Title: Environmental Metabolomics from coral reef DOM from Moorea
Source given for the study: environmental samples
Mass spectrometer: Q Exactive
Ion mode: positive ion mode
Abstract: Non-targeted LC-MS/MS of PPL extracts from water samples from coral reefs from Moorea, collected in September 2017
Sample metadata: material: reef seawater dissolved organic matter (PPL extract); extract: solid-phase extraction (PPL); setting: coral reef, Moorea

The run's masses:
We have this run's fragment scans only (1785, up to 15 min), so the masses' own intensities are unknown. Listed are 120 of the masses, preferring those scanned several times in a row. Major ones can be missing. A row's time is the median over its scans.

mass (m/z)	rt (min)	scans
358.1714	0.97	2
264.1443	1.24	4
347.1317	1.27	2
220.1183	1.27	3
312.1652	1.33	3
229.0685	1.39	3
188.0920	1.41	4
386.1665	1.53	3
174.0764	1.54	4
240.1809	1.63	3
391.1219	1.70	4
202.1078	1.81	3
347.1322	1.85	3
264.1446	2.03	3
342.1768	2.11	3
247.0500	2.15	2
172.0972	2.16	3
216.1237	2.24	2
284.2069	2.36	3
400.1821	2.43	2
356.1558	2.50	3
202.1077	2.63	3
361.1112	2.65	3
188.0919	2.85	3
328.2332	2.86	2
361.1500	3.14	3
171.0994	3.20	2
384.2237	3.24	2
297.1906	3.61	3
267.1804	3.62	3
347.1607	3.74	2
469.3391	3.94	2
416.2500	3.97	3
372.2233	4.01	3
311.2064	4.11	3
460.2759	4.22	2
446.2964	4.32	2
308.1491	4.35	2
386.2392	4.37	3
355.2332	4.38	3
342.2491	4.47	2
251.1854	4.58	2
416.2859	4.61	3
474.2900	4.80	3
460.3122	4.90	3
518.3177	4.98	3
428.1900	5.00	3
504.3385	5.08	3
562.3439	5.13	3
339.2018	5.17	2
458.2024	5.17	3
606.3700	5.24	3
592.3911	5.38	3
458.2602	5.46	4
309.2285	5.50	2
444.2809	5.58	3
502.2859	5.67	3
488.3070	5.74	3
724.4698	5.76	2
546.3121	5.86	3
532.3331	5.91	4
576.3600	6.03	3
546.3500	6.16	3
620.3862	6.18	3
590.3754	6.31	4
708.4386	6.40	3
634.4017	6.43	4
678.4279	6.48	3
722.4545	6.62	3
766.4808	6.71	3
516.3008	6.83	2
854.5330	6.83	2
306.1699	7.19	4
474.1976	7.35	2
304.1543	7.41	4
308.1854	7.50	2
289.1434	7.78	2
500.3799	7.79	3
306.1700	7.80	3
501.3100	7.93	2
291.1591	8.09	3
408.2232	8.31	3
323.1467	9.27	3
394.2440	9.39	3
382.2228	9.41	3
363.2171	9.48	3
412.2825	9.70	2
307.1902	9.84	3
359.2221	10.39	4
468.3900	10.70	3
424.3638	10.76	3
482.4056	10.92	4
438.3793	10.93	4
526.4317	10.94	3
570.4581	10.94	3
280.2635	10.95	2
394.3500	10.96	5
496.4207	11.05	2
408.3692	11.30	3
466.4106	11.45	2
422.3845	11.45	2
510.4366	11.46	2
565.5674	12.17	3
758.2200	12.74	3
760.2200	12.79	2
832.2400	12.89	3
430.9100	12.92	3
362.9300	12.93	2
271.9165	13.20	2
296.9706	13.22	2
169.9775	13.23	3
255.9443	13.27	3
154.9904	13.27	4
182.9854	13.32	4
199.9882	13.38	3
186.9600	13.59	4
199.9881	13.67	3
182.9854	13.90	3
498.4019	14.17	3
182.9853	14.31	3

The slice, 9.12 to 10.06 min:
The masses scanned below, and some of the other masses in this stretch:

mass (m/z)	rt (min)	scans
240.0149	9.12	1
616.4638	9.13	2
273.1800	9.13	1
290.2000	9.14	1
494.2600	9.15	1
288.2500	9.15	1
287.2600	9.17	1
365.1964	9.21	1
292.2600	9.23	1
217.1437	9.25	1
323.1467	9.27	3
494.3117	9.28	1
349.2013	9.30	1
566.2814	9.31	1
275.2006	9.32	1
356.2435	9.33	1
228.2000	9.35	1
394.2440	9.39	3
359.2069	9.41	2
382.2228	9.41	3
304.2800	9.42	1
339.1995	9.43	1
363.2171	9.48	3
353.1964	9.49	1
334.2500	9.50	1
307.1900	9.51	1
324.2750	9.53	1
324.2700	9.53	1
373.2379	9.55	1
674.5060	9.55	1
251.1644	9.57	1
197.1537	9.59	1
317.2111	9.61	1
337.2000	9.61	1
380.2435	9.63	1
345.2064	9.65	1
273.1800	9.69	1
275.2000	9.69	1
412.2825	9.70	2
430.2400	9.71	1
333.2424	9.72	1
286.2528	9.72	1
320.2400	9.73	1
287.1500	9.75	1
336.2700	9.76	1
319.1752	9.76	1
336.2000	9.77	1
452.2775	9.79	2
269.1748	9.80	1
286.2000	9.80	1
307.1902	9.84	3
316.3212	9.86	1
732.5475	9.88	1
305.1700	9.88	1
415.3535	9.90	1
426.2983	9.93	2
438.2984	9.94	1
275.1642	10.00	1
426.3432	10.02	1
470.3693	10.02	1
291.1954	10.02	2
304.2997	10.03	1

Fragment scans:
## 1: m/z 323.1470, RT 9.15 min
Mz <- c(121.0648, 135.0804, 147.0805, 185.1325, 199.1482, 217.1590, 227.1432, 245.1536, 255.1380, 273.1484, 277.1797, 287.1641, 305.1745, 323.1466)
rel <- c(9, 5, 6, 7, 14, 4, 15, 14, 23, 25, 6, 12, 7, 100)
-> Ion formula probably C15H24NaO6+. A better scan would help confirm this.

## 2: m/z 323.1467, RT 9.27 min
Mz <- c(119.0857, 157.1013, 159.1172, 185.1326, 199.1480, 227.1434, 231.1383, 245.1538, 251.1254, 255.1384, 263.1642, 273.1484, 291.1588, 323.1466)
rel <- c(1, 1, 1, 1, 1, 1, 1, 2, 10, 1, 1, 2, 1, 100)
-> Ion formula probably C15H24NaO6+.
Annotated peaks: 119.0857 C9H11+; 157.1013 C12H13+; 159.1172 C12H15+; 185.1326 C14H17+; 231.1383 C15H19O2+; 251.1254 C12H20NaO4+ (C3H4O2 lost); 323.1466 C15H24NaO6+ (precursor)

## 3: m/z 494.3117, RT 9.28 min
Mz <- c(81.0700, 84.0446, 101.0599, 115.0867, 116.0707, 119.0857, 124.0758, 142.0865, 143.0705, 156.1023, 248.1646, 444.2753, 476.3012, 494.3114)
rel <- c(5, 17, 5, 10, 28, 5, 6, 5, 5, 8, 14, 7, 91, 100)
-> Ion formula C27H44NO7+; adduct and structure open.
Annotated peaks: 81.0700 C6H9+; 84.0446 C4H6NO+; 101.0599 C5H9O2+; 116.0707 C5H10NO2+; 119.0857 C9H11+; 124.0758 C7H10NO+; 142.0865 C7H12NO2+; 143.0705 C7H11O3+; 156.1023 C8H14NO2+; 248.1646 C15H22NO2+; 444.2753 C26H38NO5+; 476.3012 C27H42NO6+ (H2O lost); 494.3114 C27H44NO7+ (precursor)

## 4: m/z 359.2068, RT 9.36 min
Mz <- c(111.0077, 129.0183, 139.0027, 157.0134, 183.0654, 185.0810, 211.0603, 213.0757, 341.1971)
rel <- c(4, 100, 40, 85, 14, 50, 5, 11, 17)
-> Ion formula C18H31O7+; adduct and structure open.
Annotated peaks: 111.0077 C5H3O3+; 129.0183 C5H5O4+; 157.0134 C6H5O5+; 183.0654 C9H11O4+; 185.0810 C9H13O4+; 213.0757 C10H13O5+; 341.1971 C18H29O6+ (H2O lost)

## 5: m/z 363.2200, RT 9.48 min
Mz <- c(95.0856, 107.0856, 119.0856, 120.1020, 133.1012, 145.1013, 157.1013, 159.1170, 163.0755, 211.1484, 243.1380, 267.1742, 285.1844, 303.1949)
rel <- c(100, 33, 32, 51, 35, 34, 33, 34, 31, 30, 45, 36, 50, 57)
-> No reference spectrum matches. No confident formula. By mass alone: 159.1170 C12H15+, 157.1013 C12H13+, 145.1013 C11H13+, 133.1012 C10H13+, 120.1020 C5H14NO2+, 119.0856 C9H11+, 107.0856 C8H11+, 95.0856 C7H11+.

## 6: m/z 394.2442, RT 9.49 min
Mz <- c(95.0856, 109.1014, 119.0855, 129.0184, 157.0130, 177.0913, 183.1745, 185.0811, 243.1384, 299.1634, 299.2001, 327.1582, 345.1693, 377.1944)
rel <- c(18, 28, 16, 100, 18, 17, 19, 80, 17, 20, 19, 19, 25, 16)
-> Ion C18H36NO8+, likely [M+NH4]+ of C18H32O8; structure open. Class: Carboxylic acids and derivatives. A better scan would help confirm this.
Annotated peaks: 95.0856 C7H11+; 109.1014 C8H13+; 119.0855 C9H11+; 129.0184 C5H5O4+; 157.0130 C6H5O5+; 177.0913 C11H13O2+; 183.1745 C12H23O+; 185.0811 C9H13O4+

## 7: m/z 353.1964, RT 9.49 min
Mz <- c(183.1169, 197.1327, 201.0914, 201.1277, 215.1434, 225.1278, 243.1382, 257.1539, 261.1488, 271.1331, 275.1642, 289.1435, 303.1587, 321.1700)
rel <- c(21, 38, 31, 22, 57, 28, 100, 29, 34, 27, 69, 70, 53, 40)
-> Ion C19H29O6+, likely [M+H]+ of C19H28O6; structure open.
Annotated peaks: 183.1169 C14H15+; 201.1277 C14H17O+; 215.1434 C15H19O+; 225.1278 C16H17O+; 243.1382 C16H19O2+; 257.1539 C17H21O2+; 261.1488 C16H21O3+ (C3H8O3 lost); 271.1331 C17H19O3+; 275.1642 C17H23O3+ (C2H6O3 lost); 289.1435 C17H21O4+; 303.1587 C18H23O4+; 321.1700 C18H25O5+ (CH4O lost)

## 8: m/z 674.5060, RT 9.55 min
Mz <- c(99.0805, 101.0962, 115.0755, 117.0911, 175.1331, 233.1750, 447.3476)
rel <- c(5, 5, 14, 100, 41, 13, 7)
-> Likely PPG (11), CC(O)COC(C)COC(C)COC(C)COC(C)COC(C)COC(C)COC(C)COC(C)COC(C)COC(C)CO (C33H68O12, [M+NH4]+).
Possible structures for C33H68O12 [M+NH4]+ (probability): 71% PPG (11), CC(O)COC(C)COC(C)COC(C)COC(C)COC(C)COC(C)COC(C)COC(C)COC(C)COC(C)CO; 29% not listed
Annotated peaks: 99.0805 C6H11O+; 101.0962 C6H13O+; 115.0755 C6H11O2+; 117.0911 C6H13O2+; 175.1331 C9H19O3+; 233.1750 C12H25O4+

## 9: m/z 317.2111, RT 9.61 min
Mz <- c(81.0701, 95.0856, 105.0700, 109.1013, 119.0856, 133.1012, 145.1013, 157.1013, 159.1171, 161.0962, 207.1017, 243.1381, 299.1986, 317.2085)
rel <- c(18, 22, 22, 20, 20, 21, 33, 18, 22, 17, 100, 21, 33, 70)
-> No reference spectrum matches. No confident formula. By mass alone: 159.1171 C12H15+, 157.1013 C12H13+, 145.1013 C11H13+, 133.1012 C10H13+, 119.0856 C9H11+, 109.1013 C8H13+, 105.0700 C8H9+, 95.0856 C7H11+, 81.0701 C6H9+.

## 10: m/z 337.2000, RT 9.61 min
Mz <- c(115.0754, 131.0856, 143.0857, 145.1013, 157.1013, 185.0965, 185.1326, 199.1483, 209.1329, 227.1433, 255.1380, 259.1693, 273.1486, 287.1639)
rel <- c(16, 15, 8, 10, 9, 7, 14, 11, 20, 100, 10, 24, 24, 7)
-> Ion C19H29O5+, likely [M+H]+ of C19H28O5; structure open.
Annotated peaks: 115.0754 C6H11O2+; 131.0856 C10H11+; 143.0857 C11H11+; 145.1013 C11H13+; 157.1013 C12H13+; 185.0965 C13H13O+; 185.1326 C14H17+; 199.1483 C15H19+; 209.1329 C16H17+; 227.1433 C16H19O+; 255.1380 C17H19O2+; 259.1693 C17H23O2+ (C2H6O3 lost); 273.1486 C17H21O3+; 287.1639 C18H23O3+

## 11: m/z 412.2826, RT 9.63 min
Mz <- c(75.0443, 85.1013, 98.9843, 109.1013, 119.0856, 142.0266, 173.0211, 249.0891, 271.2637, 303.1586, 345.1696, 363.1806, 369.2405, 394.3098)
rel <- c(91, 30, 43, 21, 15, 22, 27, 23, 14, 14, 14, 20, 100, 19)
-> Probably LPE O-14:0, C19H42NO6P, as [M+H]+.
Annotated peaks: 75.0443 C3H7O2+; 85.1013 C6H13+; 98.9843 H4O4P+; 109.1013 C8H13+; 119.0856 C9H11+; 142.0266 C2H9NO4P+; 173.0211 C3H10O6P+; 271.2637 C17H35O2+; 369.2405 C17H38O6P+ (C2H5N lost)

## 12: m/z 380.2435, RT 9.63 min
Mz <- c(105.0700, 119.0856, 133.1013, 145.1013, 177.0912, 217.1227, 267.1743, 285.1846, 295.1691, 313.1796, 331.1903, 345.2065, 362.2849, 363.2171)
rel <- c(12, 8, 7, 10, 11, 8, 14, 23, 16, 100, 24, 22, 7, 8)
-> Ion C21H34NO5+, likely [M+NH4]+ of C21H30O5; structure open.
Annotated peaks: 105.0700 C8H9+; 119.0856 C9H11+; 133.1013 C10H13+; 145.1013 C11H13+; 177.0912 C11H13O2+; 217.1227 C14H17O2+; 267.1743 C19H23O+; 285.1846 C19H25O2+; 295.1691 C20H23O2+; 313.1796 C20H25O3+; 331.1903 C20H27O4+; 345.2065 C21H29O4+ (H2O + NH3 lost); 363.2171 C21H31O5+ (NH3 lost)

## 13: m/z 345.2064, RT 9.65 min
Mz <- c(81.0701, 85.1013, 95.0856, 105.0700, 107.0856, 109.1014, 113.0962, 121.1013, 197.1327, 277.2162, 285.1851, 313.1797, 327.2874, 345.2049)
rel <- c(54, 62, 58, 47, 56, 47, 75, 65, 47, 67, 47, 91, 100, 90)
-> Appears at about the same time as scan 12, and together they fit one molecule, C21H30O5, as [M+NH4]+ there and [M+H-H2O]+ here. The ion is then C21H29O4+.
Annotated peaks: 81.0701 C6H9+; 85.1013 C6H13+; 95.0856 C7H11+; 105.0700 C8H9+; 107.0856 C8H11+; 109.1014 C8H13+; 113.0962 C7H13O+; 121.1013 C9H13+; 197.1327 C15H17+; 285.1851 C19H25O2+ (C2H4O2 lost); 313.1797 C20H25O3+ (CH4O lost); 345.2049 C21H29O4+ (precursor)

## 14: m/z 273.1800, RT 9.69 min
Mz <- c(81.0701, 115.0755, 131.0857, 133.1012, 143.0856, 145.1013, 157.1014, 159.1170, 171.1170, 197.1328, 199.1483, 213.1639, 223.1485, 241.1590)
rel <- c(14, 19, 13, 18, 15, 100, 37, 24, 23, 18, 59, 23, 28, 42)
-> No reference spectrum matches. No confident formula. By mass alone: 115.0755 C6H11O2+, 81.0701 C6H9+.

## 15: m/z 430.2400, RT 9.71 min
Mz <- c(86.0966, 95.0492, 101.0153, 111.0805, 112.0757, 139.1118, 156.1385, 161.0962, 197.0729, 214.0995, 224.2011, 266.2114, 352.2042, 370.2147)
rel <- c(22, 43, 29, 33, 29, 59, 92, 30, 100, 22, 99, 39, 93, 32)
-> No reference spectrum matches. No confident formula. By mass alone: 156.1385 C9H18NO+, 139.1118 C9H15O+, 112.0757 C6H10NO+, 111.0805 C7H11O+, 95.0492 C6H7O+, 86.0966 C5H12N+. Possible markers: 86.0966 (leucine or isoleucine immonium).

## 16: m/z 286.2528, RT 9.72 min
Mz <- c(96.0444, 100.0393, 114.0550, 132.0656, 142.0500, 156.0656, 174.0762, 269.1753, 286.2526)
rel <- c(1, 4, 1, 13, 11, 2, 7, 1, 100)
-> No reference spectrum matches. No confident formula.

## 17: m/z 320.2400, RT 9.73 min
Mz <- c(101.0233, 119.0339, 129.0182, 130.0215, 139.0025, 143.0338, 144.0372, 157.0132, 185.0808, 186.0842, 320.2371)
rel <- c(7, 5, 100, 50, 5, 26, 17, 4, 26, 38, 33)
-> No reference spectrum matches. No confident formula. By mass alone: 119.0339 C4H7O4+, 101.0233 C4H5O3+.

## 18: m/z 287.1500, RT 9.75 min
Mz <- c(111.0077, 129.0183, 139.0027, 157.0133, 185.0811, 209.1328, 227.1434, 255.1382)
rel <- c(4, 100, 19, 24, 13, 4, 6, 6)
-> Ion C14H23O6+, likely [M+H]+ of C14H22O6; structure open.
Annotated peaks: 111.0077 C5H3O3+; 129.0183 C5H5O4+; 157.0133 C6H5O5+; 185.0811 C9H13O4+

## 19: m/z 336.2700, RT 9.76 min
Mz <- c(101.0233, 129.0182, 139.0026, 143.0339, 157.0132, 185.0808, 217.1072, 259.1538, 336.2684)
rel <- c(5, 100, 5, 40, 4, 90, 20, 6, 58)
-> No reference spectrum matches. No confident formula. By mass alone: 129.0182 C5H5O4+, 101.0233 C4H5O3+.

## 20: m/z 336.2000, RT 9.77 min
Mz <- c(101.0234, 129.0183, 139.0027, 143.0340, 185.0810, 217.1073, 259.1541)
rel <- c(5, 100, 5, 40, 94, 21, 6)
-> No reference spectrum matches. No confident formula. By mass alone: 129.0183 C5H5O4+, 101.0234 C4H5O3+.

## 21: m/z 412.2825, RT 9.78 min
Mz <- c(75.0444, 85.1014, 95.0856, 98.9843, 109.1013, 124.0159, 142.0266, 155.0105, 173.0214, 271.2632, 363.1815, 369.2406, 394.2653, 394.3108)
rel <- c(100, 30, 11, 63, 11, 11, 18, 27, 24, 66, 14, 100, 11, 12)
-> Tentatively the lipid LPE O-14:0 (C19H42NO6P, [M+H]+).
Annotated peaks: 75.0444 C3H7O2+; 85.1014 C6H13+; 95.0856 C7H11+; 98.9843 H4O4P+; 109.1013 C8H13+; 124.0159 C2H7NO3P+; 142.0266 C2H9NO4P+; 155.0105 C3H8O5P+; 173.0214 C3H10O6P+; 271.2632 C17H35O2+; 369.2406 C17H38O6P+ (C2H5N lost)

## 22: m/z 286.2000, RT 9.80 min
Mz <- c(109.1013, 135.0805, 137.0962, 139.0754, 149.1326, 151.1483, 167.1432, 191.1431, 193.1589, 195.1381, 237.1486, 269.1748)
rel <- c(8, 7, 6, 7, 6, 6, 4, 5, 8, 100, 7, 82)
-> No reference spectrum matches. No confident formula. By mass alone: 151.1483 C11H19+, 149.1326 C11H17+, 139.0754 C8H11O2+, 137.0962 C9H13O+, 109.1013 C8H13+.

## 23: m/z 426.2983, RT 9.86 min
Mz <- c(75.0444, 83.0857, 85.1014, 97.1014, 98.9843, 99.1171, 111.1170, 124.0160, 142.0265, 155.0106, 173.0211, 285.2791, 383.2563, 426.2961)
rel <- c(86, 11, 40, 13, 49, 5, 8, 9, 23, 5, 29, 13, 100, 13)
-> Tentatively the lipid LPE O-15:0 (C20H44NO6P, [M+H]+).
Annotated peaks: 75.0444 C3H7O2+; 83.0857 C6H11+; 85.1014 C6H13+; 97.1014 C7H13+; 98.9843 H4O4P+; 99.1171 C7H15+; 111.1170 C8H15+; 124.0160 C2H7NO3P+; 142.0265 C2H9NO4P+; 155.0106 C3H8O5P+; 173.0211 C3H10O6P+; 285.2791 C18H37O2+; 383.2563 C18H40O6P+ (C2H5N lost); 426.2961 C20H45NO6P+ (precursor)

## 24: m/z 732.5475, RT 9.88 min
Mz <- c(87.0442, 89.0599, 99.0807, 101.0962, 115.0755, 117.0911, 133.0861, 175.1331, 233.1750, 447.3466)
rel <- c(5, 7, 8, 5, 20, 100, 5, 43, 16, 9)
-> [M+NH4]+ of C36H74O13; best candidate, uncertain: PPG (12), CC(O)COC(C)COC(C)COC(C)COC(C)COC(C)COC(C)COC(C)COC(C)COC(C)COC(C)COC(C)CO.
Possible structures for C36H74O13 [M+NH4]+ (probability): 68% PPG (12), CC(O)COC(C)COC(C)COC(C)COC(C)COC(C)COC(C)COC(C)COC(C)COC(C)COC(C)COC(C)CO; 5% OCCCOCCCOCCCOCCCOCCCOCCCOCCCOCCCOCCCOCCCOCCCOCCCO; 27% not listed
Annotated peaks: 87.0442 C4H7O2+; 89.0599 C4H9O2+; 99.0807 C6H11O+; 101.0962 C6H13O+; 115.0755 C6H11O2+; 117.0911 C6H13O2+; 133.0861 C6H13O3+; 175.1331 C9H19O3+; 233.1750 C12H25O4+

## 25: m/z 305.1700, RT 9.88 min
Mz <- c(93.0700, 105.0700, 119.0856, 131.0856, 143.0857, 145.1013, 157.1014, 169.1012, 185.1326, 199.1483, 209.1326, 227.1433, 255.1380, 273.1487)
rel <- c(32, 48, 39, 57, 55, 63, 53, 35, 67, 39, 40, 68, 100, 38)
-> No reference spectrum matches. No confident formula. By mass alone: 169.1012 C13H13+, 157.1014 C12H13+, 145.1013 C11H13+, 143.0857 C11H11+, 131.0856 C10H11+, 119.0856 C9H11+, 105.0700 C8H9+, 93.0700 C7H9+.

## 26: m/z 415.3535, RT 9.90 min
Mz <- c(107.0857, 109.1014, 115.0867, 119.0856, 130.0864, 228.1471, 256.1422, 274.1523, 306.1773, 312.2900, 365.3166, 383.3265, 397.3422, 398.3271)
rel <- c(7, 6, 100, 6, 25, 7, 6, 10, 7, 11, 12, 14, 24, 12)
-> Best formula C23H46N2O4 as [M+H]+; not identified further.
Annotated peaks: 107.0857 C8H11+; 109.1014 C8H13+; 115.0867 C5H11N2O+; 119.0856 C9H11+; 130.0864 C6H12NO2+; 312.2900 C19H38NO2+; 365.3166 C22H41N2O2+; 383.3265 C22H43N2O3+ (CH4O lost); 397.3422 C23H45N2O3+ (H2O lost); 398.3271 C23H44NO4+ (NH3 lost)

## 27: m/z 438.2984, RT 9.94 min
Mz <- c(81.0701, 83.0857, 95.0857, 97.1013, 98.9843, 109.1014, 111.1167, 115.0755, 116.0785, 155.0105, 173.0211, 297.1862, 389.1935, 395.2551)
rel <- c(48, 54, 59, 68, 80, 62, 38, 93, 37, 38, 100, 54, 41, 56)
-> Tentatively the lipid LPE O-16:1 (C21H44NO6P, [M+H]+). A better scan would help confirm this.
Annotated peaks: 81.0701 C6H9+; 83.0857 C6H11+; 95.0857 C7H11+; 97.1013 C7H13+; 98.9843 H4O4P+; 109.1014 C8H13+; 111.1167 C8H15+; 115.0755 C6H11O2+; 155.0105 C3H8O5P+; 173.0211 C3H10O6P+; 395.2551 C19H40O6P+ (C2H5N lost)

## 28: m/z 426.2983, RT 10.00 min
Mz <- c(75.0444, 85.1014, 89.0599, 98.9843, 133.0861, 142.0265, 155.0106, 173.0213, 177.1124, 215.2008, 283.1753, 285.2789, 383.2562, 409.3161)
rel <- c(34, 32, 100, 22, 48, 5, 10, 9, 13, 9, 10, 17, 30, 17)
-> Ion formula C20H45NO6P+; adduct and structure open.
Annotated peaks: 75.0444 C3H7O2+; 85.1014 C6H13+; 89.0599 C4H9O2+; 98.9843 H4O4P+; 133.0861 C6H13O3+; 142.0265 C2H9NO4P+; 155.0106 C3H8O5P+; 173.0213 C3H10O6P+; 215.2008 C13H27O2+; 285.2789 C18H37O2+; 383.2562 C18H40O6P+ (C2H5N lost)

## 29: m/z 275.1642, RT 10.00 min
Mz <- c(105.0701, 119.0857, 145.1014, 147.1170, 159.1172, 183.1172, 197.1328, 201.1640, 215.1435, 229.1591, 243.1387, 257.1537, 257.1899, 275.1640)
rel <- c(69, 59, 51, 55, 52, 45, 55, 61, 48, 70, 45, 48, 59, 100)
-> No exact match. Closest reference: 7-hydroxy-1,4a-dimethyl-9-oxo-7-propan-2-yl-2,3,4,4b,5,6,10,10a-octahydrophenanthrene-1-carboxylic acid, CC(C)C1(O)C=C2C(=O)CC3C(C)(C(=O)O)CCCC3(C)C2CC1 ([M+H-H2O]+ 317.2111), shifted by -42.0470 (-C3H6). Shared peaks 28, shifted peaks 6. That gives C17H23O3+. The link is tentative.
Annotated peaks: 105.0701 C8H9+; 119.0857 C9H11+; 145.1014 C11H13+; 147.1170 C11H15+; 159.1172 C12H15+; 183.1172 C14H15+ (C3H8O3 lost); 197.1328 C15H17+ (C2H6O3 lost); 201.1640 C15H21+ (C2H2O3 lost); 215.1435 C15H19O+ (C2H4O2 lost); 229.1591 C16H21O+ (CH2O2 lost); 257.1537 C17H21O2+ (H2O lost); 275.1640 C17H23O3+ (precursor)

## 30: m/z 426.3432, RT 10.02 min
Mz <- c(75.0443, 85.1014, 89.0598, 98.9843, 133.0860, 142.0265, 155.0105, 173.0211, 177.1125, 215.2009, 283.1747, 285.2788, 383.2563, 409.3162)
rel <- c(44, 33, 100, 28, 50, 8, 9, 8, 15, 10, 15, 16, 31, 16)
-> [M+NH4]+ of C21H44O7; best candidate, uncertain: CCCCCCCCCOCCOCCOCCOCCOCCOCCO.
Possible structures for C21H44O7 [M+NH4]+ (probability): 58% CCCCCCCCCOCCOCCOCCOCCOCCOCCO; 42% not listed
Annotated peaks: 75.0443 C3H7O2+; 85.1014 C6H13+; 89.0598 C4H9O2+; 133.0860 C6H13O3+; 177.1125 C8H17O4+; 215.2009 C13H27O2+; 283.1747 C12H27O7+; 285.2788 C18H37O2+; 409.3162 C21H45O7+ (NH3 lost)

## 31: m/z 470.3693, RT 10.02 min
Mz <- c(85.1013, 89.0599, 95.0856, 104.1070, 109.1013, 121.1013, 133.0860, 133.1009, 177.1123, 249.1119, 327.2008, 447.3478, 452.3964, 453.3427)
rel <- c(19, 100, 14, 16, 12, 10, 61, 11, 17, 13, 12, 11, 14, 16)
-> [M+NH4]+ of C23H48O8; a weak lead is CCCCCCCCCOCCOCCOCCOCCOCCOCCOCCO or something close to it.
Possible structures for C23H48O8 [M+NH4]+ (probability): 27% CCCCCCCCCOCCOCCOCCOCCOCCOCCOCCO; 73% not listed
Annotated peaks: 85.1013 C6H13+; 89.0599 C4H9O2+; 95.0856 C7H11+; 109.1013 C8H13+; 121.1013 C9H13+; 133.0860 C6H13O3+; 133.1009 C10H13+; 177.1123 C8H17O4+; 327.2008 C14H31O8+; 453.3427 C23H49O8+ (NH3 lost)

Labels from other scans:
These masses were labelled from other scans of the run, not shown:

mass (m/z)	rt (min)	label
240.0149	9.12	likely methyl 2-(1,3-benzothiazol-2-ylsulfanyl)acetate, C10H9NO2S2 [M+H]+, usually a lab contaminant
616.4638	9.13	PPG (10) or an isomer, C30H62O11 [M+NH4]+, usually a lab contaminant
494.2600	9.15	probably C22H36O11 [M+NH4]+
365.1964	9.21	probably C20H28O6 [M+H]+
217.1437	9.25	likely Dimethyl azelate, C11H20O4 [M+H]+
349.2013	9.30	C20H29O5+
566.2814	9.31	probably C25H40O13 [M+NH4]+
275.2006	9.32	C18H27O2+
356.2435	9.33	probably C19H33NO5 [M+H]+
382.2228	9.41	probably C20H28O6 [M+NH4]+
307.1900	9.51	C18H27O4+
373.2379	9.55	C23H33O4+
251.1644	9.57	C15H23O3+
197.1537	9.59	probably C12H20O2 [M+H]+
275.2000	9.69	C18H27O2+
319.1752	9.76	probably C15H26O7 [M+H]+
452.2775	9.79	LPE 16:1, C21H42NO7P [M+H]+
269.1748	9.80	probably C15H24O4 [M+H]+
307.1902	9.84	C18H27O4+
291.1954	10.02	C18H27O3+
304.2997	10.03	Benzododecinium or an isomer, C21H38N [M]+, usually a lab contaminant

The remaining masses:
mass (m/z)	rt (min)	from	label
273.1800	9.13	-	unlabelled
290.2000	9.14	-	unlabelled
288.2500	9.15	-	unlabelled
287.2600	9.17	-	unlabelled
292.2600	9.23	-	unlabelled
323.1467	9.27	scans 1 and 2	tentatively C15H24NaO6+
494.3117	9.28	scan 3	C27H44NO7+
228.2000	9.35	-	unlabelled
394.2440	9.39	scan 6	probably C18H32O8 [M+NH4]+
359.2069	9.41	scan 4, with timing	probably [M+H-H2O]+ of the molecule that gives 394.2440 (C18H32O8)
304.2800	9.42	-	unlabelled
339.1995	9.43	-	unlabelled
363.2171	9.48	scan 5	unlabelled
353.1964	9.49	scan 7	probably C19H28O6 [M+H]+
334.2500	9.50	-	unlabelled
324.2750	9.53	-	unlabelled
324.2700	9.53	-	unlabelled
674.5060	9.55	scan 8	likely PPG (11), C33H68O12 [M+NH4]+, usually a lab contaminant
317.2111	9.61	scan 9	unlabelled
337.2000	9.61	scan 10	probably C19H28O5 [M+H]+
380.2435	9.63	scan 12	probably C21H30O5 [M+NH4]+
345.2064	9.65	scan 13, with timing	probably [M+H-H2O]+ of the molecule that gives 380.2435 (C21H30O5)
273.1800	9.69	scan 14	unlabelled
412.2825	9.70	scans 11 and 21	likely LPE O-14:0, C19H42NO6P [M+H]+
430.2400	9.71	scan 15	unlabelled
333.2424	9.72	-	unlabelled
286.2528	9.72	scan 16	unlabelled
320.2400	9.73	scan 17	unlabelled
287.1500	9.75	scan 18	probably C14H22O6 [M+H]+
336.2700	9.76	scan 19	unlabelled
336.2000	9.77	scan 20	unlabelled
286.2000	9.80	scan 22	unlabelled
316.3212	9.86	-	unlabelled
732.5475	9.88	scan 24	tentatively PPG (12), C36H74O13 [M+NH4]+, usually a lab contaminant
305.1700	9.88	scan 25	unlabelled
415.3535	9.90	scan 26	probably C23H46N2O4 [M+H]+
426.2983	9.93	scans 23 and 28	tentatively LPE O-15:0, C20H44NO6P [M+H]+
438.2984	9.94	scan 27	tentatively LPE O-16:1, C21H44NO6P [M+H]+
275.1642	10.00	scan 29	C17H23O3+
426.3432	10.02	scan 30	tentatively CCCCCCCCCOCCOCCOCCOCCOCCOCCO, C21H44O7 [M+NH4]+, usually a lab contaminant
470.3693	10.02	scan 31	tentatively CCCCCCCCCOCCOCCOCCOCCOCCOCCOCCO or an isomer, C23H48O8 [M+NH4]+, usually a lab contaminant

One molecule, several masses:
- At 9.39 min, 2 masses probably come from one molecule, C18H32O8: 394.2440 [M+NH4]+ and 359.2069 [M+H-H2O]+.
- At 9.63 min, 2 masses probably come from one molecule, C21H30O5: 380.2435 [M+NH4]+ and 345.2064 [M+H-H2O]+.